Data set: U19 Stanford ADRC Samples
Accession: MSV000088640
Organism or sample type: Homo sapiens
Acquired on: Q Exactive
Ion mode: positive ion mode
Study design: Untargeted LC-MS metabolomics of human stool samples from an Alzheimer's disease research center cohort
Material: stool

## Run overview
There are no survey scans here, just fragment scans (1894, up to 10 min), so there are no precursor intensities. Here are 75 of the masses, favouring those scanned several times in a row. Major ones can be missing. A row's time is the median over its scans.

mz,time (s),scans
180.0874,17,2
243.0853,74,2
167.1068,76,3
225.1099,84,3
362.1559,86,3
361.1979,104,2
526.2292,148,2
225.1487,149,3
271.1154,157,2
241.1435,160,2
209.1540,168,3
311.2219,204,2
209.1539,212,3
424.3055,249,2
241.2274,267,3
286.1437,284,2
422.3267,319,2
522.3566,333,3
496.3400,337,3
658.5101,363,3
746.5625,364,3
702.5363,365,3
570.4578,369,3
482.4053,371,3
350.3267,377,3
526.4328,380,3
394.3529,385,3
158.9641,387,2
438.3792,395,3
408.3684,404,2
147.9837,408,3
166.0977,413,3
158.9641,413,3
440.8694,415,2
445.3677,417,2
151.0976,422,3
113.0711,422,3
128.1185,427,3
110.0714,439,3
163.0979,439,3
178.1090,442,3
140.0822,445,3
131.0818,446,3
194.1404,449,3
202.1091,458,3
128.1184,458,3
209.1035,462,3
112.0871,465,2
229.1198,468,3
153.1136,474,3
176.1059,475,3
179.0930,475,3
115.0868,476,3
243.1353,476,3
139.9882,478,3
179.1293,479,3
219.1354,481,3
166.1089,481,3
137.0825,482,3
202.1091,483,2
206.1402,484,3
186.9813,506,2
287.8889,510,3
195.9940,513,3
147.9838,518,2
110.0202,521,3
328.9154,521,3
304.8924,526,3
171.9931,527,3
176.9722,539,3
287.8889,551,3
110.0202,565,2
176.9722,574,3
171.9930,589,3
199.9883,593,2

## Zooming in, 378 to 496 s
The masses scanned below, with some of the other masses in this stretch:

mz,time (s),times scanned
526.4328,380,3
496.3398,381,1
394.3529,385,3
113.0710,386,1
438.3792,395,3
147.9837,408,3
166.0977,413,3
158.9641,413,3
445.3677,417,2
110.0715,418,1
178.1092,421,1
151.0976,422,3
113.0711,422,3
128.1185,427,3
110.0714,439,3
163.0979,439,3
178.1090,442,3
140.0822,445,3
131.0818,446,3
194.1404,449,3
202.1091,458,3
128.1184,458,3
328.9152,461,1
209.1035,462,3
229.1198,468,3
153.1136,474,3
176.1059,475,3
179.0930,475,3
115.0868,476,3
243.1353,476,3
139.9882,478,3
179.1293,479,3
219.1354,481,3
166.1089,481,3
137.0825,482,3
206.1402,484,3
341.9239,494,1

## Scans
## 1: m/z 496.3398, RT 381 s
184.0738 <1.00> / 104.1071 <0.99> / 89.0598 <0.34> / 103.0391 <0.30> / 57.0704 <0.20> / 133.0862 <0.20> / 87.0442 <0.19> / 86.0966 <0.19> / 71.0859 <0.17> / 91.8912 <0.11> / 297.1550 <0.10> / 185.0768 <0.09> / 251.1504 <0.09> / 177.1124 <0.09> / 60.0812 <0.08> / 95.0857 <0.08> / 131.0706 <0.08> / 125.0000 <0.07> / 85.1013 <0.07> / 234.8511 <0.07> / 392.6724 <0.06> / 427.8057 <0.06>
lysophosphatidylcholine; LPC 16:0; C24H50NO7P; [M+H]+.
Peak assignments: 184.0738: C5H15NO4P+; 131.0706: C6H11O3+; 125.0000: C2H6O4P+; 104.1071: C5H14NO+; 103.0391: C4H7O3+; 95.0857: C7H11+; 87.0442: C4H7O2+; 86.0966: C5H12N+; 85.1013: C6H13+; 71.0859: C5H11+; 60.0812: C3H10N+; 57.0704: C4H9+

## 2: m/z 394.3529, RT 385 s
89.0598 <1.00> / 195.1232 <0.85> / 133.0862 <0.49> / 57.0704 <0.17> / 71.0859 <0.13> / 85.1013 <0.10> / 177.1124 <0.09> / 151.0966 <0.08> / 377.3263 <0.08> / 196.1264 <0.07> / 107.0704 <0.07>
Ion C21H48NO5+, likely [M+NH4]+ of C21H44O5; structure open. Estimated probability 0.99. Class: Organooxygen compounds.
Peak assignments: 377.3263: C21H45O5+ (NH3 lost); 195.1232: C8H19O5+; 151.0966: C6H15O4+; 107.0704: C4H11O3+; 85.1013: C6H13+; 71.0859: C5H11+; 57.0704: C4H9+

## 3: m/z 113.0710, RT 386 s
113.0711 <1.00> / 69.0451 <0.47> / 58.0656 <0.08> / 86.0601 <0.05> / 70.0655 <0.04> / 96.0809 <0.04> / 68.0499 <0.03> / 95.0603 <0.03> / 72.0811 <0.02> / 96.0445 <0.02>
Ion C5H9N2O+, likely [M+H]+ of C5H8N2O; structure open. Estimated probability 0.93.
Peak assignments: 113.0711: precursor; 96.0445: C5H6NO+ (NH3 lost); 95.0603: C5H7N2+ (H2O lost); 86.0601: C4H8NO+ (HCN lost); 70.0655: C4H8N+ (HNCO lost); 69.0451: C3H5N2+ (C2H4O lost); 68.0499: C4H6N+ (CH3NO lost); 58.0656: C3H8N+ (C2HNO lost)
Possible structures for C5H8N2O [M+H]+ (probability): morpholine-4-carbonitrile, N#CN1CCOCC1: 0.46; OCCn1ccnc1: 0.08; 2,3,7,7a-tetrahydroimidazo[5,1-b][1,3]oxazole, C1=NCC2OCCN12: 0.03; other: 0.43

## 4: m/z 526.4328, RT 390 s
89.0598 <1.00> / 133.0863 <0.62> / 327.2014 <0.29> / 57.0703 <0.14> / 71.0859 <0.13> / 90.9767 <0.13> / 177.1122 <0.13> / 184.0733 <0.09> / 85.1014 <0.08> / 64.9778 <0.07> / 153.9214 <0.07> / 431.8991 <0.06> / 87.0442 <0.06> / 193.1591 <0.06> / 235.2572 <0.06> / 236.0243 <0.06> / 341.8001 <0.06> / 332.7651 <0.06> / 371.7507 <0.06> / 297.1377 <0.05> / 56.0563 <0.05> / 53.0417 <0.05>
Ion C27H60NO8+, likely [M+NH4]+ of C27H56O8; structure open. Estimated probability 0.93. Class: Organooxygen compounds.
Peak assignments: 327.2014: C14H31O8+; 193.1591: C13H21O+; 87.0442: C4H7O2+; 85.1014: C6H13+; 71.0859: C5H11+; 57.0703: C4H9+
Possible structures for C27H56O8 [M+NH4]+ (probability): CCCCCCCCCCCCCOCCOCCOCCOCCOCCOCCOCCO: 0.19; CCCCCCCCCCCC(C)OCCOCCOCCOCCOCCOCCOCCO (in silico): 0.10; other: 0.71

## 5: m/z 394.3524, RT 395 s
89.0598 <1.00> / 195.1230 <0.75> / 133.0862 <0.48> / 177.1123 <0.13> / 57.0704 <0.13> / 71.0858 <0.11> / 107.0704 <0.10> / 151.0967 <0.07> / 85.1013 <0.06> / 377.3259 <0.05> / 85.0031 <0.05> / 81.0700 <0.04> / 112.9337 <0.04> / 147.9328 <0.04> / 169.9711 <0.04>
Ion C21H48NO5+, likely [M+NH4]+ of C21H44O5; structure open. Estimated probability 0.97. Class: Organooxygen compounds.
Peak assignments: 377.3259: C21H45O5+ (NH3 lost); 195.1230: C8H19O5+; 151.0967: C6H15O4+; 107.0704: C4H11O3+; 85.1013: C6H13+; 81.0700: C6H9+; 71.0858: C5H11+; 57.0704: C4H9+
Possible structures for C21H44O5 [M+NH4]+ (probability): 2-[2-[2-(2-tridecoxyethoxy)ethoxy]ethoxy]ethanol, CCCCCCCCCCCCCOCCOCCOCCOCCO: 0.13; 2-[2-[2-(2-tridecan-7-yloxyethoxy)ethoxy]ethoxy]ethanol, CCCCCCC(CCCCCC)OCCOCCOCCOCCO: 0.06; CCCCCCCCCCCC(C)OCCOCCOCCOCCO (in silico): 0.04; other: 0.77

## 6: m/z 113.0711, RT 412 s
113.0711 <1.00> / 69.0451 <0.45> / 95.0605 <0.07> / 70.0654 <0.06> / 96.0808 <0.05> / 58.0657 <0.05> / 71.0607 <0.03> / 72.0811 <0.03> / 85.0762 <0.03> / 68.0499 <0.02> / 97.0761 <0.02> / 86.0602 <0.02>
Ion formula C5H9N2O+; adduct and structure open. Estimated probability 1.00.
Peak assignments: 113.0711: precursor; 95.0605: C5H7N2+ (H2O lost); 86.0602: C4H8NO+ (HCN lost); 85.0762: C4H9N2+ (CO lost); 71.0607: C3H7N2+ (C2H2O lost); 70.0654: C4H8N+ (HNCO lost); 69.0451: C3H5N2+ (C2H4O lost); 68.0499: C4H6N+ (CH3NO lost); 58.0657: C3H8N+ (C2HNO lost)

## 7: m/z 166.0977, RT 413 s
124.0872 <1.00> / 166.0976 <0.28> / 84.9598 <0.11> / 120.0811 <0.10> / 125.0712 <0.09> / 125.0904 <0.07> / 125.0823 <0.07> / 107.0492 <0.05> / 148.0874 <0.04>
Ion formula C8H12N3O+; adduct and structure open. Estimated probability 0.99.
Peak assignments: 166.0976: precursor; 148.0874: C8H10N3+ (H2O lost); 125.0712: C6H9N2O+ (C2H3N lost); 124.0872: C6H10N3+ (C2H2O lost); 107.0492: C7H7O+ (CH5N3 lost)

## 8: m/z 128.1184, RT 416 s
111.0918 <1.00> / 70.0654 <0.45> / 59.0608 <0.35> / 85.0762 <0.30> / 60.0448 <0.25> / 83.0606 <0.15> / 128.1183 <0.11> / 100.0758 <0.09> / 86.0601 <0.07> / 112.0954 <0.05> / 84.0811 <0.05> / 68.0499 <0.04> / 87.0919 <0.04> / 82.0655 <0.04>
Ion formula C6H14N3+; adduct and structure open. Estimated probability 1.00.
Peak assignments: 128.1183: precursor; 111.0918: C6H11N2+ (NH3 lost); 87.0919: C4H11N2+ (C2H3N lost); 85.0762: C4H9N2+ (C2H5N lost); 84.0811: C5H10N+ (CH4N2 lost); 83.0606: C4H7N2+ (C2H7N lost); 82.0655: C5H8N+ (CH6N2 lost); 70.0654: C4H8N+ (C2H6N2 lost); 68.0499: C4H6N+ (C2H8N2 lost); 59.0608: C2H7N2+ (C4H7N lost)
Possible structures for C6H13N3 [M+H]+ (probability): 2-(2-methyl-4,5-dihydroimidazol-1-yl)ethanamine, CC1=NCCN1CCN: 0.10; other: 0.90

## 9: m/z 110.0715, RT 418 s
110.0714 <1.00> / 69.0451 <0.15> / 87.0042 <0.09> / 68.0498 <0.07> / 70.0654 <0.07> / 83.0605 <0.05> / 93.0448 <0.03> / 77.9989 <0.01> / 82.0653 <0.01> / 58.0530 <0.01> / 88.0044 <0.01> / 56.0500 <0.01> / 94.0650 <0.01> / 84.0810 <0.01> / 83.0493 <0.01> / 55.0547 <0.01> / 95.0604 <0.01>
Ion formula C5H8N3+; adduct and structure open. Estimated probability 1.00.
Peak assignments: 110.0714: precursor; 93.0448: C5H5N2+ (NH3 lost); 83.0605: C4H7N2+ (HCN lost); 70.0654: C4H8N+ (CN2 lost); 69.0451: C3H5N2+ (C2H3N lost); 68.0498: C4H6N+ (CH2N2 lost); 56.0500: C3H6N+ (C2H2N2 lost); 55.0547: C4H7+ (CHN3 lost)

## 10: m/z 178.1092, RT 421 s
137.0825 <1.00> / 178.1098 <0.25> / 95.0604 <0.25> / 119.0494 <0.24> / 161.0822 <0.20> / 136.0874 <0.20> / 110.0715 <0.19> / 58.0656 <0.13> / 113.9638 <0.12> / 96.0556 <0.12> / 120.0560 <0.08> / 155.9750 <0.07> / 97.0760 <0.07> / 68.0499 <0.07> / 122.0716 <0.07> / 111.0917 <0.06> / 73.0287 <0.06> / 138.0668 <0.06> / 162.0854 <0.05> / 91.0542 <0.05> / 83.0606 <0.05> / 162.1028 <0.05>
Ion formula C8H12N5+; adduct and structure open. Estimated probability 1.00.
Peak assignments: 178.1098: precursor; 161.0822: C8H9N4+ (NH3 lost); 137.0825: C6H9N4+ (C2H3N lost); 136.0874: C7H10N3+ (CH2N2 lost); 122.0716: C6H8N3+ (C2H4N2 lost); 120.0560: C6H6N3+ (C2H6N2 lost); 111.0917: C6H11N2+ (C2HN3 lost); 110.0715: C5H8N3+ (C3H4N2 lost); 97.0760: C5H9N2+ (C3H3N3 lost); 96.0556: C4H6N3+ (C4H6N2 lost); 95.0604: C5H7N2+ (C3H5N3 lost); 83.0606: C4H7N2+ (C4H5N3 lost); 68.0499: C4H6N+; 58.0656: C3H8N+

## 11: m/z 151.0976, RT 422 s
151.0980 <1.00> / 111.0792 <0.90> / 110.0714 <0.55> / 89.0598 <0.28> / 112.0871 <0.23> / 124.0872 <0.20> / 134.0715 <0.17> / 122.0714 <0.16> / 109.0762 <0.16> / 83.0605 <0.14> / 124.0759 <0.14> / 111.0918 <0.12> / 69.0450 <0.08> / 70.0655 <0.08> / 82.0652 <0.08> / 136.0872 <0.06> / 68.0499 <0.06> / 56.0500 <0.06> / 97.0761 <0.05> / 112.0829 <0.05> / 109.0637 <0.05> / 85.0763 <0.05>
Ion formula C7H11N4+; adduct and structure open. Estimated probability 0.99.
Peak assignments: 151.0980: precursor; 134.0715: C7H8N3+ (NH3 lost); 124.0872: C6H10N3+ (HCN lost); 122.0714: C6H8N3+ (CH3N lost); 112.0871: C5H10N3+ (C2HN lost); 111.0918: C6H11N2+ (CN2 lost); 110.0714: C5H8N3+ (C2H3N lost); 109.0762: C6H9N2+ (CH2N2 lost); 97.0761: C5H9N2+ (C2H2N2 lost); 85.0763: C4H9N2+ (C3H2N2 lost); 83.0605: C4H7N2+ (C3H4N2 lost); 82.0652: C5H8N+ (C2H3N3 lost); 70.0655: C4H8N+ (C3H3N3 lost); 69.0450: C3H5N2+ (C4H6N2 lost); 68.0499: C4H6N+ (C3H5N3 lost); 56.0500: C3H6N+ (C4H5N3 lost)

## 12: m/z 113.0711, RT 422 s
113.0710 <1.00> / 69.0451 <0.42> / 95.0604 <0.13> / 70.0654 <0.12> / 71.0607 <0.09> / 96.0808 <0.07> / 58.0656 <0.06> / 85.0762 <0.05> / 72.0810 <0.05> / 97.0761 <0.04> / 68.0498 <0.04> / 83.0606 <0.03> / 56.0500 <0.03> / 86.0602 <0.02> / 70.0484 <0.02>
Ion C5H9N2O+, likely [M+H]+ of C5H8N2O; structure open. Estimated probability 0.84.
Peak assignments: 113.0710: precursor; 95.0604: C5H7N2+ (H2O lost); 86.0602: C4H8NO+ (HCN lost); 85.0762: C4H9N2+ (CO lost); 83.0606: C4H7N2+ (CH2O lost); 71.0607: C3H7N2+ (C2H2O lost); 70.0654: C4H8N+ (HNCO lost); 69.0451: C3H5N2+ (C2H4O lost); 68.0498: C4H6N+ (CH3NO lost); 58.0656: C3H8N+ (C2HNO lost); 56.0500: C3H6N+ (C2H3NO lost)
Possible structures for C5H8N2O [M+H]+ (probability): OCCn1ccnc1: 0.25; other: 0.75

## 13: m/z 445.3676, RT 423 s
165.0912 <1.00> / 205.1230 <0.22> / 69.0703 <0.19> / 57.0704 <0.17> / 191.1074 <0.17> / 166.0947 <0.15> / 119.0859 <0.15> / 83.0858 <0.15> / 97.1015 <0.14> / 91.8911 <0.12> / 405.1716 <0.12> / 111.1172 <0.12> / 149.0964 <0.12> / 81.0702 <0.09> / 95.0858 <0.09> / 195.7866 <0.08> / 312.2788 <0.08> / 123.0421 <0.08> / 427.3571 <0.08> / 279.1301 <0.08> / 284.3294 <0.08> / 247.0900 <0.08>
Ion formula C29H49O3+; adduct and structure open. Estimated probability 1.00. Class: Prenol lipids.
Peak assignments: 427.3571: C29H47O2+ (H2O lost); 205.1230: C13H17O2+; 191.1074: C12H15O2+; 165.0912: C10H13O2+; 149.0964: C10H13O+; 119.0859: C9H11+; 111.1172: C8H15+; 97.1015: C7H13+; 95.0858: C7H11+; 83.0858: C6H11+; 81.0702: C6H9+; 69.0703: C5H9+; 57.0704: C4H9+

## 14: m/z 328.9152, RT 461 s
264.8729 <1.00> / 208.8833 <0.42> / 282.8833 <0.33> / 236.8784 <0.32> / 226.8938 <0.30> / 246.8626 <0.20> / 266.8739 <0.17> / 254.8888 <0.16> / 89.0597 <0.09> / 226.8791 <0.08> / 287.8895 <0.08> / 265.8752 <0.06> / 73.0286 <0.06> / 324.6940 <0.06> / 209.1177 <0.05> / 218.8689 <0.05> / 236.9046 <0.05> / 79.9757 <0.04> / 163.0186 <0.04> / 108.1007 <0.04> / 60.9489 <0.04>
Reads as inorganic or metal-containing ion. Estimated probability 0.80.

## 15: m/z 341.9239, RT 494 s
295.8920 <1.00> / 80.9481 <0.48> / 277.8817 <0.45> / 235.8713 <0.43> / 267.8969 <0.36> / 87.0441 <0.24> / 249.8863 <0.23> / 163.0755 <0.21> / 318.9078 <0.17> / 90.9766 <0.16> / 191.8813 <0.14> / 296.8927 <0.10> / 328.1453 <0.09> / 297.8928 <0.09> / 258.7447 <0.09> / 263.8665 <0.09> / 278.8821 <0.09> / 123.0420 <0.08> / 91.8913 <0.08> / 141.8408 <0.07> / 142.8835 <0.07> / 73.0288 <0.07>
Reads as inorganic or metal-containing ion. Estimated probability 0.80.

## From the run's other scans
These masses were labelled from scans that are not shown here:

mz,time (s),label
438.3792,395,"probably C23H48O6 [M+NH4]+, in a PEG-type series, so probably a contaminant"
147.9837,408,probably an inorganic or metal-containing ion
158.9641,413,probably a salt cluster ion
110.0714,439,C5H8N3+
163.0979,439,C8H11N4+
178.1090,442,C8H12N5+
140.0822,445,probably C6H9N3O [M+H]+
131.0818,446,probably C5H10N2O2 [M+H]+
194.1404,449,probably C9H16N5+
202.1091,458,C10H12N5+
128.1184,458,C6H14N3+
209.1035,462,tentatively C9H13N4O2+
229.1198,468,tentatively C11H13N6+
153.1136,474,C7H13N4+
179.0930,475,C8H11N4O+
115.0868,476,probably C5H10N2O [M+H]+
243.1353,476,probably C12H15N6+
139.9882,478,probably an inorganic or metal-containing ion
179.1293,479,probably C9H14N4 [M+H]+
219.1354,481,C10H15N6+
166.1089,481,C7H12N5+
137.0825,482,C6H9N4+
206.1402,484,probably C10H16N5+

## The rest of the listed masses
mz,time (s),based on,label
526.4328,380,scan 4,"probably C27H56O8 [M+NH4]+, in a PEG-type series, so probably a contaminant"
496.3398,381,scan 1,"LPC 16:0, C24H50NO7P [M+H]+"
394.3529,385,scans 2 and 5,"probably C21H44O5 [M+NH4]+, in a PEG-type series, so probably a contaminant"
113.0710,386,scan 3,probably C5H8N2O [M+H]+
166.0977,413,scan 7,C8H12N3O+
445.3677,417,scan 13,C29H49O3+
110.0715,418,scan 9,C5H8N3+
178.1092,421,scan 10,C8H12N5+
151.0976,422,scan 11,C7H11N4+
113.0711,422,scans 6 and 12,probably C5H8N2O [M+H]+
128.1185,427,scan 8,C6H14N3+
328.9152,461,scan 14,probably an inorganic or metal-containing ion
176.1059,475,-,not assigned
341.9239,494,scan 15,probably an inorganic or metal-containing ion